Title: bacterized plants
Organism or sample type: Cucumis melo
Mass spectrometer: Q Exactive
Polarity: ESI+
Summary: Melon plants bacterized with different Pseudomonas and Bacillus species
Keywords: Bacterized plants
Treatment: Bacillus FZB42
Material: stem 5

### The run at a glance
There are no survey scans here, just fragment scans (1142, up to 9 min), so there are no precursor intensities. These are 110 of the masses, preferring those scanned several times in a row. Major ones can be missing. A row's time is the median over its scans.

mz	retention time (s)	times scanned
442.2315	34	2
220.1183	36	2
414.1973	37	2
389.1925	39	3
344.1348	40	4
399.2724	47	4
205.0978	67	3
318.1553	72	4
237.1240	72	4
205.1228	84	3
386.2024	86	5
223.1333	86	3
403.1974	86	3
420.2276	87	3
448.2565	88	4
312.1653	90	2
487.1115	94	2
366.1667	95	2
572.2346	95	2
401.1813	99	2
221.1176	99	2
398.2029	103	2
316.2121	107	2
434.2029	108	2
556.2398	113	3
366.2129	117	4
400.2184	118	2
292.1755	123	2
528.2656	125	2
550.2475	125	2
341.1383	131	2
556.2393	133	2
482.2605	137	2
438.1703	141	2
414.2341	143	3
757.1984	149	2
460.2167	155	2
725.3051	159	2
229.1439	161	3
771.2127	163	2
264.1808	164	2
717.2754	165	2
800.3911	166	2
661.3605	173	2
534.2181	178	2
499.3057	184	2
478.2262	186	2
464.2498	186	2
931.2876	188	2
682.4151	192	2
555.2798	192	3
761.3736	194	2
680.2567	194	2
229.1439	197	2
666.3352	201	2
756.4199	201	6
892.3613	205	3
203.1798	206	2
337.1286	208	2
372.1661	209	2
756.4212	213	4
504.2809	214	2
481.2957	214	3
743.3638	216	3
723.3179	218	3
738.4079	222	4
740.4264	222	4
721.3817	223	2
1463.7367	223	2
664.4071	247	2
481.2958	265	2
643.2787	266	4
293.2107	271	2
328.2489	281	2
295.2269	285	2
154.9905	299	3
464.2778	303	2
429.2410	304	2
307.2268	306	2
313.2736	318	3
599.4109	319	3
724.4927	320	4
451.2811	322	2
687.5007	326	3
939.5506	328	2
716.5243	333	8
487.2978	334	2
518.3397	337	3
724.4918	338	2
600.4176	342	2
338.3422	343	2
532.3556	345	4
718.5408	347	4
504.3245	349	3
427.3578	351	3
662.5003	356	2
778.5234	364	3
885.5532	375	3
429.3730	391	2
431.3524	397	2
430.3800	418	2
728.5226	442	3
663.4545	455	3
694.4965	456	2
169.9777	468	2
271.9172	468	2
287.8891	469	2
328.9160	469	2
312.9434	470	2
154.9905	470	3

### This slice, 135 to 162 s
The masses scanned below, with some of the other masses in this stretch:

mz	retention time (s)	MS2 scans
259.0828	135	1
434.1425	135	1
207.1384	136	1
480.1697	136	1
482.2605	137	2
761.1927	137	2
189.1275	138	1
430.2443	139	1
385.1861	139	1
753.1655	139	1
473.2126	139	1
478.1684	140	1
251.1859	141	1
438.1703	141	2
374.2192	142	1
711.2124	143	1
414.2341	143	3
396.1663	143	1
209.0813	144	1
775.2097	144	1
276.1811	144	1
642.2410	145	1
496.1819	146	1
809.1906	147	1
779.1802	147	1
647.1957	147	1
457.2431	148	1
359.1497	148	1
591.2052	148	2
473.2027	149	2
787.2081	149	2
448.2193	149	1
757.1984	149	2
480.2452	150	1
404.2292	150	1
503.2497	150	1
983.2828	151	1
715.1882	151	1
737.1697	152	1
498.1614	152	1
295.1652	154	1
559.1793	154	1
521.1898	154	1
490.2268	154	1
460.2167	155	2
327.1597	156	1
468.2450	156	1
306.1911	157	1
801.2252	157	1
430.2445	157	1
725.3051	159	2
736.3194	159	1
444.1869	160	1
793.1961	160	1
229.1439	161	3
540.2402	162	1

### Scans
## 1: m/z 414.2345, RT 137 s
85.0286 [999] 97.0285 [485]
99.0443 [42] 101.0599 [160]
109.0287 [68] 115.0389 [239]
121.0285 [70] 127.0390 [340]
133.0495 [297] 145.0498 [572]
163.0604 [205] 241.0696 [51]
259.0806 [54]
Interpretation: [M+NH4]+ of C17H32O10; a weak lead is hexyl 6-O-pentopyranosylhexopyranoside, CCCCCCOC1OC(COC2OCC(O)C(O)C2O)C(O)C(O)C1O or something close to it.
Ranked candidates for C17H32O10 [M+NH4]+: hexyl 6-O-pentopyranosylhexopyranoside, CCCCCCOC1OC(COC2OCC(O)C(O)C2O)C(O)C(O)C1O (0.42); 1-Hexanol arabinosylglucoside, CCCCCCOC1OC(COC2OC(CO)C(O)C2O)C(O)C(O)C1O (0.09); something else (0.49)
Assigned peaks: 85.0286 C4H5O2+; 97.0285 C5H5O2+; 99.0443 C5H7O2+; 101.0599 C5H9O2+; 109.0287 C6H5O2+; 115.0389 C5H7O3+; 121.0285 C7H5O2+; 127.0390 C6H7O3+; 133.0495 C5H9O4+; 145.0498 C6H9O4+; 163.0604 C6H11O5+

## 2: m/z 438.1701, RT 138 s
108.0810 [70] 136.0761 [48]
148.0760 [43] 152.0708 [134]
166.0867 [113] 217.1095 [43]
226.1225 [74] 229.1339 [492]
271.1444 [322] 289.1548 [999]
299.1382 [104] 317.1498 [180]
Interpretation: Small ions: 166.0867 C9H12NO2+, 152.0708 C8H10NO2+, 108.0810 C7H10N+. Candidate ion formulas, none certain: C20H28N3O6S+, score 0.49. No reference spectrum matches.

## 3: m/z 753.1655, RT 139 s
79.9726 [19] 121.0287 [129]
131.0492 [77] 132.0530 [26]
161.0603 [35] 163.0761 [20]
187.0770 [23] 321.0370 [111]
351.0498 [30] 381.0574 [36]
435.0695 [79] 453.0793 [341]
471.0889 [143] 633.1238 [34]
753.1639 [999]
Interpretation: Likely formula C34H34O18 ([M+Na]+, ion C34H34NaO18+). This ion alone may not settle the call.
Assigned peaks: 121.0287 C7H5O2+; 131.0492 C9H7O+; 161.0603 C10H9O2+; 163.0761 C10H11O2+; 321.0370 C16H10NaO6+; 351.0498 C19H11O7+; 381.0574 C18H14NaO8+; 435.0695 C21H16NaO9+; 453.0793 C21H18NaO10+; 471.0889 C21H20NaO11+; 753.1639 C34H34NaO18+ (precursor)

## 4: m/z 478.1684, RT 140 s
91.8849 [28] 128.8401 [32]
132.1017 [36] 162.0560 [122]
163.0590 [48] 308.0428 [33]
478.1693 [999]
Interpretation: Likely formula C21H29NO10 ([M+Na]+, ion C21H29NNaO10+). This ion alone may not settle the call.
Assigned peaks: 132.1017 C6H14NO2+; 162.0560 C9H8NO2+; 478.1693 C21H29NNaO10+ (precursor)

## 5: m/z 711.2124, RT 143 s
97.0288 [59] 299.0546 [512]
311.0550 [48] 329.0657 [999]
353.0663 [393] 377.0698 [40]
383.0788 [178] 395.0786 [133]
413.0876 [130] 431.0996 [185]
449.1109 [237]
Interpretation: Likely formula C32H38O18 ([M+H]+, ion C32H39O18+).
Assigned peaks: 97.0288 C5H5O2+; 299.0546 C16H11O6+; 311.0550 C17H11O6+; 329.0657 C17H13O7+; 353.0663 C19H13O7+; 413.0876 C21H17O9+; 431.0996 C21H19O10+

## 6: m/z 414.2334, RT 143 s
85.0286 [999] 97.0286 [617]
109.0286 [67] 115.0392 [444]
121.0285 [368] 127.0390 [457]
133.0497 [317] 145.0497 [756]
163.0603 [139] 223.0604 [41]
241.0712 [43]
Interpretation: [M+NH4]+ of C17H32O10; a weak lead is hexyl 6-O-pentopyranosylhexopyranoside, CCCCCCOC1OC(COC2OCC(O)C(O)C2O)C(O)C(O)C1O or something close to it.
Ranked candidates for C17H32O10 [M+NH4]+: hexyl 6-O-pentopyranosylhexopyranoside, CCCCCCOC1OC(COC2OCC(O)C(O)C2O)C(O)C(O)C1O (0.42); 1-Hexanol arabinosylglucoside, CCCCCCOC1OC(COC2OC(CO)C(O)C2O)C(O)C(O)C1O (0.09); something else (0.49)
Assigned peaks: 85.0286 C4H5O2+; 97.0286 C5H5O2+; 109.0286 C6H5O2+; 115.0392 C5H7O3+; 121.0285 C7H5O2+; 127.0390 C6H7O3+; 133.0497 C5H9O4+; 145.0497 C6H9O4+; 163.0603 C6H11O5+; 223.0604 C11H11O5+

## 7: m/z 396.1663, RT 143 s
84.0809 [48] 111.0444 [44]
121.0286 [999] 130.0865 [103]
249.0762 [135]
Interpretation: Level 4: C19H26NO8+.
Assigned peaks: 111.0444 C6H7O2+; 121.0286 C7H5O2+; 249.0762 C13H13O5+

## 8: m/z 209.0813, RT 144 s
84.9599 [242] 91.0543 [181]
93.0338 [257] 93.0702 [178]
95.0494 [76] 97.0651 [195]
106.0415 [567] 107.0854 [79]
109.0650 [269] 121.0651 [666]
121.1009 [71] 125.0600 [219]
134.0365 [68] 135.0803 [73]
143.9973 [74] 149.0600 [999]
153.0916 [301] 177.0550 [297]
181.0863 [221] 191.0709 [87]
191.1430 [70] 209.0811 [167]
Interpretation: Composition C11H13O4+; not identified further.
Assigned peaks: 91.0543 C7H7+; 93.0338 C6H5O+; 93.0702 C7H9+; 95.0494 C6H7O+; 97.0651 C6H9O+; 106.0415 C7H6O+•; 107.0854 C8H11+; 109.0650 C7H9O+; 121.0651 C8H9O+; 121.1009 C9H13+; 125.0600 C7H9O2+; 135.0803 C9H11O+; 149.0600 C9H9O2+; 153.0916 C9H13O2+; 177.0550 C10H9O3+; 181.0863 C10H13O3+; 191.0709 C11H11O3+; 209.0811 C11H13O4+ (precursor)

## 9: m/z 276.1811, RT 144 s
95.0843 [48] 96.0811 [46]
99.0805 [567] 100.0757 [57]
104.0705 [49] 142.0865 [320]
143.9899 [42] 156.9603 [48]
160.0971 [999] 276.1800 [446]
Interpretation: Composition C13H26NO5+; not identified further.
Assigned peaks: 96.0811 C6H10N+; 99.0805 C6H11O+; 100.0757 C5H10NO+; 104.0705 C4H10NO2+; 142.0865 C7H12NO2+; 160.0971 C7H14NO3+; 276.1800 C13H26NO5+ (precursor)

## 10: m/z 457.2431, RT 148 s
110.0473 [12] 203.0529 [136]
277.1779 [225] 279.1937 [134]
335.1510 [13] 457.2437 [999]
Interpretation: Likely formula C21H38O9 ([M+Na]+, ion C21H38NaO9+).
Assigned peaks: 203.0529 C6H12NaO6+; 277.1779 C15H26NaO3+; 279.1937 C15H28NaO3+; 457.2437 C21H38NaO9+ (precursor)

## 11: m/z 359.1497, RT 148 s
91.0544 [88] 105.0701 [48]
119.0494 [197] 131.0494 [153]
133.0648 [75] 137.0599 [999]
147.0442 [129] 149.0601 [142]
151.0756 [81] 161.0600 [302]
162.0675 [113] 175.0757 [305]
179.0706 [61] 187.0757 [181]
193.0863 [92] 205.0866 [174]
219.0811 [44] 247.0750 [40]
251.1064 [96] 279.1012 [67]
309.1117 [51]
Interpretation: [M+H-H2O]+ of C20H24O7; best candidate, uncertain: COc1cc(C(O)C(CO)Oc2ccc(C=CCO)cc2OC)ccc1O.
Ranked candidates for C20H24O7 [M+H-H2O]+: COc1cc(C(O)C(CO)Oc2ccc(C=CCO)cc2OC)ccc1O (0.59); something else (0.41)
Assigned peaks: 91.0544 C7H7+; 105.0701 C8H9+; 119.0494 C8H7O+; 131.0494 C9H7O+; 133.0648 C9H9O+; 137.0599 C8H9O2+; 147.0442 C9H7O2+; 149.0601 C9H9O2+; 151.0756 C9H11O2+; 161.0600 C10H9O2+; 162.0675 C10H10O2+•; 175.0757 C11H11O2+; 179.0706 C10H11O3+; 187.0757 C12H11O2+; 193.0863 C11H13O3+; 205.0866 C12H13O3+; 247.0750 C17H11O2+; 251.1064 C17H15O2+; 279.1012 C18H15O3+; 309.1117 C19H17O4+

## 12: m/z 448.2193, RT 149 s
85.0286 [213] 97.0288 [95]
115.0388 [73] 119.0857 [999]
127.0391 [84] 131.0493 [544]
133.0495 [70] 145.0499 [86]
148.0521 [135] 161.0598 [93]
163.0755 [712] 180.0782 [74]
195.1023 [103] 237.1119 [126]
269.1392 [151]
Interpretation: Likely formula C20H30O10 ([M+NH4]+, ion C20H34NO10+).
Ranked candidates for C20H30O10 [M+NH4]+: COCC=Cc1ccc(OC(CO)COC2OC(CO)C(O)C(O)C2O)c(OC)c1 (0.14); something else (0.86)
Assigned peaks: 85.0286 C4H5O2+; 97.0288 C5H5O2+; 115.0388 C5H7O3+; 119.0857 C9H11+; 127.0391 C6H7O3+; 131.0493 C9H7O+; 133.0495 C5H9O4+; 145.0499 C6H9O4+; 148.0521 C9H8O2+•; 161.0598 C10H9O2+; 163.0755 C10H11O2+; 195.1023 C11H15O3+; 237.1119 C13H17O4+; 269.1392 C14H21O5+

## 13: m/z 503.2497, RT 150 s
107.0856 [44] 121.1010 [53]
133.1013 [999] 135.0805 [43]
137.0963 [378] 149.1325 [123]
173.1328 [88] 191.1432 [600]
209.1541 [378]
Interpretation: Composition C24H39O11+; not identified further.
Assigned peaks: 107.0856 C8H11+; 121.1010 C9H13+; 133.1013 C10H13+; 135.0805 C9H11O+; 137.0963 C9H13O+; 149.1325 C11H17+; 173.1328 C13H17+; 191.1432 C13H19O+; 209.1541 C13H21O2+

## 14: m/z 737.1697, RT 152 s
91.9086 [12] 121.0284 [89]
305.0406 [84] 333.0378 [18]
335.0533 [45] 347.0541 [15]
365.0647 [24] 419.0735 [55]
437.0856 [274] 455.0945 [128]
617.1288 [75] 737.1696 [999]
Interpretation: Likely formula C34H34O17 ([M+Na]+, ion C34H34NaO17+). Likely class: Flavonoids.
Ranked candidates for C34H34O17 [M+Na]+: O=C(OCC1OC(OC2C(c3c(O)cc(O)c4c(=O)cc(-c5ccc(O)cc5)oc34)OC(CO)C(O)C2O)C(O)C(O)C1O)c1ccc(O)cc1 (in silico) (0.08); O=C(OCC1OC(OC2C(c3c(O)cc4oc(-c5ccc(O)cc5)cc(=O)c4c3O)OC(CO)C(O)C2O)C(O)C(O)C1O)c1ccc(O)cc1 (in silico) (0.06); something else (0.86)
Assigned peaks: 121.0284 C7H5O2+; 333.0378 C17H10NaO6+; 335.0533 C17H12NaO6+; 419.0735 C21H16NaO8+; 455.0945 C21H20NaO10+; 737.1696 C34H34NaO17+ (precursor)

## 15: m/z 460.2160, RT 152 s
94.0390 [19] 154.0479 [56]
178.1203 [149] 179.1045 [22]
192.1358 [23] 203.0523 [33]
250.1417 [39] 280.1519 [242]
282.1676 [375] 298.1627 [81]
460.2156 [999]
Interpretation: Likely formula C19H35NO10 ([M+Na]+, ion C19H35NNaO10+).
Assigned peaks: 154.0479 C5H9NNaO3+; 178.1203 C9H17NNaO+; 179.1045 C9H16NaO2+; 192.1358 C10H19NNaO+; 203.0523 C6H12NaO6+; 250.1417 C12H21NNaO3+; 280.1519 C13H23NNaO4+; 282.1676 C13H25NNaO4+; 298.1627 C13H25NNaO5+; 460.2156 C19H35NNaO10+ (precursor)

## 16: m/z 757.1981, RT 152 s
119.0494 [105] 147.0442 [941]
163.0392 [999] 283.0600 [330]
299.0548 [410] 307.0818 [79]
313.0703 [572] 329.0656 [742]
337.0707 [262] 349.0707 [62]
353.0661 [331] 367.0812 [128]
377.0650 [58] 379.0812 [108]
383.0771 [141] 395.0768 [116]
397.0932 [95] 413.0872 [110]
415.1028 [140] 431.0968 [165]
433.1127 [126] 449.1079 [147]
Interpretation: Likely formula C36H36O18 ([M+H]+, ion C36H37O18+). Likely class: Flavonoids.
Assigned peaks: 119.0494 C8H7O+; 147.0442 C9H7O2+; 163.0392 C9H7O3+; 283.0600 C16H11O5+; 299.0548 C16H11O6+; 307.0818 C15H15O7+; 313.0703 C17H13O6+; 329.0656 C17H13O7+; 337.0707 C19H13O6+; 349.0707 C20H13O6+; 353.0661 C19H13O7+; 367.0812 C20H15O7+; 377.0650 C21H13O7+; 379.0812 C21H15O7+; 383.0771 C20H15O8+; 395.0768 C21H15O8+; 397.0932 C21H17O8+; 413.0872 C21H17O9+; 415.1028 C21H19O9+; 431.0968 C21H19O10+; 433.1127 C21H21O10+; 449.1079 C21H21O11+

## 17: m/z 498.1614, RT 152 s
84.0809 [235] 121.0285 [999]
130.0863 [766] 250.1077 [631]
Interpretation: Composition C22H28NO12+; not identified further.
Assigned peaks: 84.0809 C5H10N+; 121.0285 C7H5O2+; 130.0863 C6H12NO2+; 250.1077 C13H16NO4+

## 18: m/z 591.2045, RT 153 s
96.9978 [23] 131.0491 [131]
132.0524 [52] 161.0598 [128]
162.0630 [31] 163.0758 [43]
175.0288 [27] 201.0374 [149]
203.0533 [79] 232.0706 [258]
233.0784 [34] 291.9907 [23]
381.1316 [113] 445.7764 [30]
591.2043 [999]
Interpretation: [M+Na]+ of C27H36O13; a weak lead is Guaiacylglycerol beta-sinapyl ether 7-O-glucoside, COc1cc(C(OC2OC(CO)C(O)C(O)C2O)C(CO)Oc2c(OC)cc(C=CCO)cc2OC)ccc1O or something close to it.
Assigned peaks: 131.0491 C9H7O+; 161.0598 C10H9O2+; 163.0758 C10H11O2+; 201.0374 C6H10NaO6+; 203.0533 C6H12NaO6+; 232.0706 C11H13NaO4+•; 233.0784 C11H14NaO4+; 381.1316 C20H22NaO6+; 591.2043 C27H36NaO13+ (precursor)

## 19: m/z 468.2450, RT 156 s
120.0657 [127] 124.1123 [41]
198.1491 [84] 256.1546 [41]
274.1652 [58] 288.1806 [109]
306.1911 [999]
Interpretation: Composition C20H38NO11+; not identified further.
Assigned peaks: 120.0657 C4H10NO3+; 124.1123 C8H14N+; 198.1491 C11H20NO2+; 256.1546 C13H22NO4+; 274.1652 C13H24NO5+; 288.1806 C14H26NO5+; 306.1911 C14H28NO6+

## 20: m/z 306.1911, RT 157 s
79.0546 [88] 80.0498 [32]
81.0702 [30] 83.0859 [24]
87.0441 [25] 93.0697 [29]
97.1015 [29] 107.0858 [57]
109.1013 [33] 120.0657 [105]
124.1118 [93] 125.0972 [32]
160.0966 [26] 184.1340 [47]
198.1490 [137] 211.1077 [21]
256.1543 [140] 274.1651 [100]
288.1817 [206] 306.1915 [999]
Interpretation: Best ion formula, uncertain: C14H28NO6+.
Assigned peaks: 79.0546 C6H7+; 80.0498 C5H6N+; 81.0702 C6H9+; 83.0859 C6H11+; 87.0441 C4H7O2+; 93.0697 C7H9+; 97.1015 C7H13+; 107.0858 C8H11+; 109.1013 C8H13+; 120.0657 C4H10NO3+; 124.1118 C8H14N+; 125.0972 C8H13O+; 160.0966 C7H14NO3+; 184.1340 C10H18NO2+; 198.1490 C11H20NO2+; 256.1543 C13H22NO4+; 274.1651 C13H24NO5+; 288.1817 C14H26NO5+; 306.1915 C14H28NO6+ (precursor)

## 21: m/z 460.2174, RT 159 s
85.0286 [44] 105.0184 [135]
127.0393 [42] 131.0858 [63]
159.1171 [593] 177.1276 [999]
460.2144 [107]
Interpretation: Likely formula C19H35NO10 ([M+Na]+, ion C19H35NNaO10+). This scan alone may not settle the call.
Assigned peaks: 85.0286 C4H5O2+; 105.0184 C3H5O4+; 127.0393 C6H7O3+; 131.0858 C10H11+; 159.1171 C12H15+; 177.1276 C12H17O+; 460.2144 C19H35NNaO10+ (precursor)

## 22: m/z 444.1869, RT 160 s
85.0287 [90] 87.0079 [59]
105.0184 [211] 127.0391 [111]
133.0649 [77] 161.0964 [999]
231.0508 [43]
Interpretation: Likely formula C20H26O10 ([M+NH4]+, ion C20H30NO10+).
Assigned peaks: 85.0287 C4H5O2+; 87.0079 C3H3O3+; 105.0184 C3H5O4+; 127.0391 C6H7O3+; 133.0649 C9H9O+; 161.0964 C11H13O+; 231.0508 C9H11O7+

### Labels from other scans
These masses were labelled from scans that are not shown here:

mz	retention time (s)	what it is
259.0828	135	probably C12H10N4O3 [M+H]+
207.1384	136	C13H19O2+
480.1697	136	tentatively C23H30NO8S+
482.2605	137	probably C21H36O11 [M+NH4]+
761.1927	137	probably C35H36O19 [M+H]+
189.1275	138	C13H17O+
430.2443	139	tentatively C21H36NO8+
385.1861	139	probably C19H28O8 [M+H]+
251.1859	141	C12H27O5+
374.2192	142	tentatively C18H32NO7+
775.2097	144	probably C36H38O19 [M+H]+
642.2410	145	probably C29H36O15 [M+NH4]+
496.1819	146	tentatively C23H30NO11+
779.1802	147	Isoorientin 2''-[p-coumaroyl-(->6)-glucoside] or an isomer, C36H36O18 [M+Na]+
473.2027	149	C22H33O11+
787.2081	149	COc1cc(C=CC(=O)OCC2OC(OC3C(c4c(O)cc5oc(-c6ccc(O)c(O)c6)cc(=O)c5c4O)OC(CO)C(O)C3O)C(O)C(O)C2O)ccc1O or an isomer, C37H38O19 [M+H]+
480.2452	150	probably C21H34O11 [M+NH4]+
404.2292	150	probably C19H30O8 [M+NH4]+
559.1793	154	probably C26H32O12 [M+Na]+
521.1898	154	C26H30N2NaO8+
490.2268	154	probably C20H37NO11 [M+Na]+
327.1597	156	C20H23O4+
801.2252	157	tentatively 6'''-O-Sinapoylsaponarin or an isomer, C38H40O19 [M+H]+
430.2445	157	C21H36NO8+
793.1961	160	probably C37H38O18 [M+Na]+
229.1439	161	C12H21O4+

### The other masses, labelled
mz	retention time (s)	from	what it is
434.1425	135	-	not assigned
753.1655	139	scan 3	probably C34H34O18 [M+Na]+
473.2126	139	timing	probably [M+NH4]+ of the molecule that gives 478.1684 (C21H29NO10)
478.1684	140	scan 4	probably C21H29NO10 [M+Na]+
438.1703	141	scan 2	not assigned
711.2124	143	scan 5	probably C32H38O18 [M+H]+
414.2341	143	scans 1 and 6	tentatively hexyl 6-O-pentopyranosylhexopyranoside or an isomer, C17H32O10 [M+NH4]+
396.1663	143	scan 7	C19H26NO8+
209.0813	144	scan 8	C11H13O4+
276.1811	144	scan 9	C13H26NO5+
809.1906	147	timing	probably [M+Na]+ of the molecule that gives 787.2081 (C37H38O19)
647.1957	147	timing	probably [M+Na]+ of the molecule that gives 642.2410 (C29H36O15)
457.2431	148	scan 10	probably C21H38O9 [M+Na]+
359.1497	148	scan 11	tentatively COc1cc(C(O)C(CO)Oc2ccc(C=CCO)cc2OC)ccc1O, C20H24O7 [M+H-H2O]+
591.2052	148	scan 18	tentatively Guaiacylglycerol beta-sinapyl ether 7-O-glucoside or an isomer, C27H36O13 [M+Na]+
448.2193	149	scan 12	probably C20H30O10 [M+NH4]+
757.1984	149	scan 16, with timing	probably [M+H]+ of the molecule that gives 779.1802 (C36H36O18)
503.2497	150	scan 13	C24H39O11+
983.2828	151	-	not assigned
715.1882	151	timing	probably [M+H]+ of the molecule that gives 737.1697 (C34H34O17)
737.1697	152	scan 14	probably C34H34O17 [M+Na]+
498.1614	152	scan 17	C22H28NO12+
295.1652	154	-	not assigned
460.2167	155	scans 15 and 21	probably C19H35NO10 [M+Na]+
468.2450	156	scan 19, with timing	probably [M+H]+ of the molecule that gives 490.2268 (C20H37NO11)
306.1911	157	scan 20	tentatively C14H28NO6+
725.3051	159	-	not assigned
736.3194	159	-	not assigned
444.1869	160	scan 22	probably C20H26O10 [M+NH4]+
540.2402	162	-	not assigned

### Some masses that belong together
- At 140 s, 2 masses probably come from one molecule, C21H29NO10: 478.1684 [M+Na]+ and 473.2126 [M+NH4]+.
- At 145 s, 2 masses probably come from one molecule, C29H36O15: 642.2410 [M+NH4]+ and 647.1957 [M+Na]+.
- At 147 s, 2 masses probably come from one molecule, Isoorientin 2''-[p-coumaroyl-(->6)-glucoside] or an isomer (C36H36O18): 779.1802 [M+Na]+ and 757.1984 [M+H]+.
- At 149 s, 2 masses probably come from one molecule, COc1cc(C=CC(=O)OCC2OC(OC3C(c4c(O)cc5oc(-c6ccc(O)c(O)c6)cc(=O)c5c4O)OC(CO)C(O)C3O)C(O)C(O)C2O)ccc1O or an isomer (C37H38O19): 787.2081 [M+H]+ and 809.1906 [M+Na]+.
- At 152 s, 2 masses probably come from one molecule, C34H34O17: 737.1697 [M+Na]+ and 715.1882 [M+H]+.
- At 154 s, 2 masses probably come from one molecule, C20H37NO11: 490.2268 [M+Na]+ and 468.2450 [M+H]+.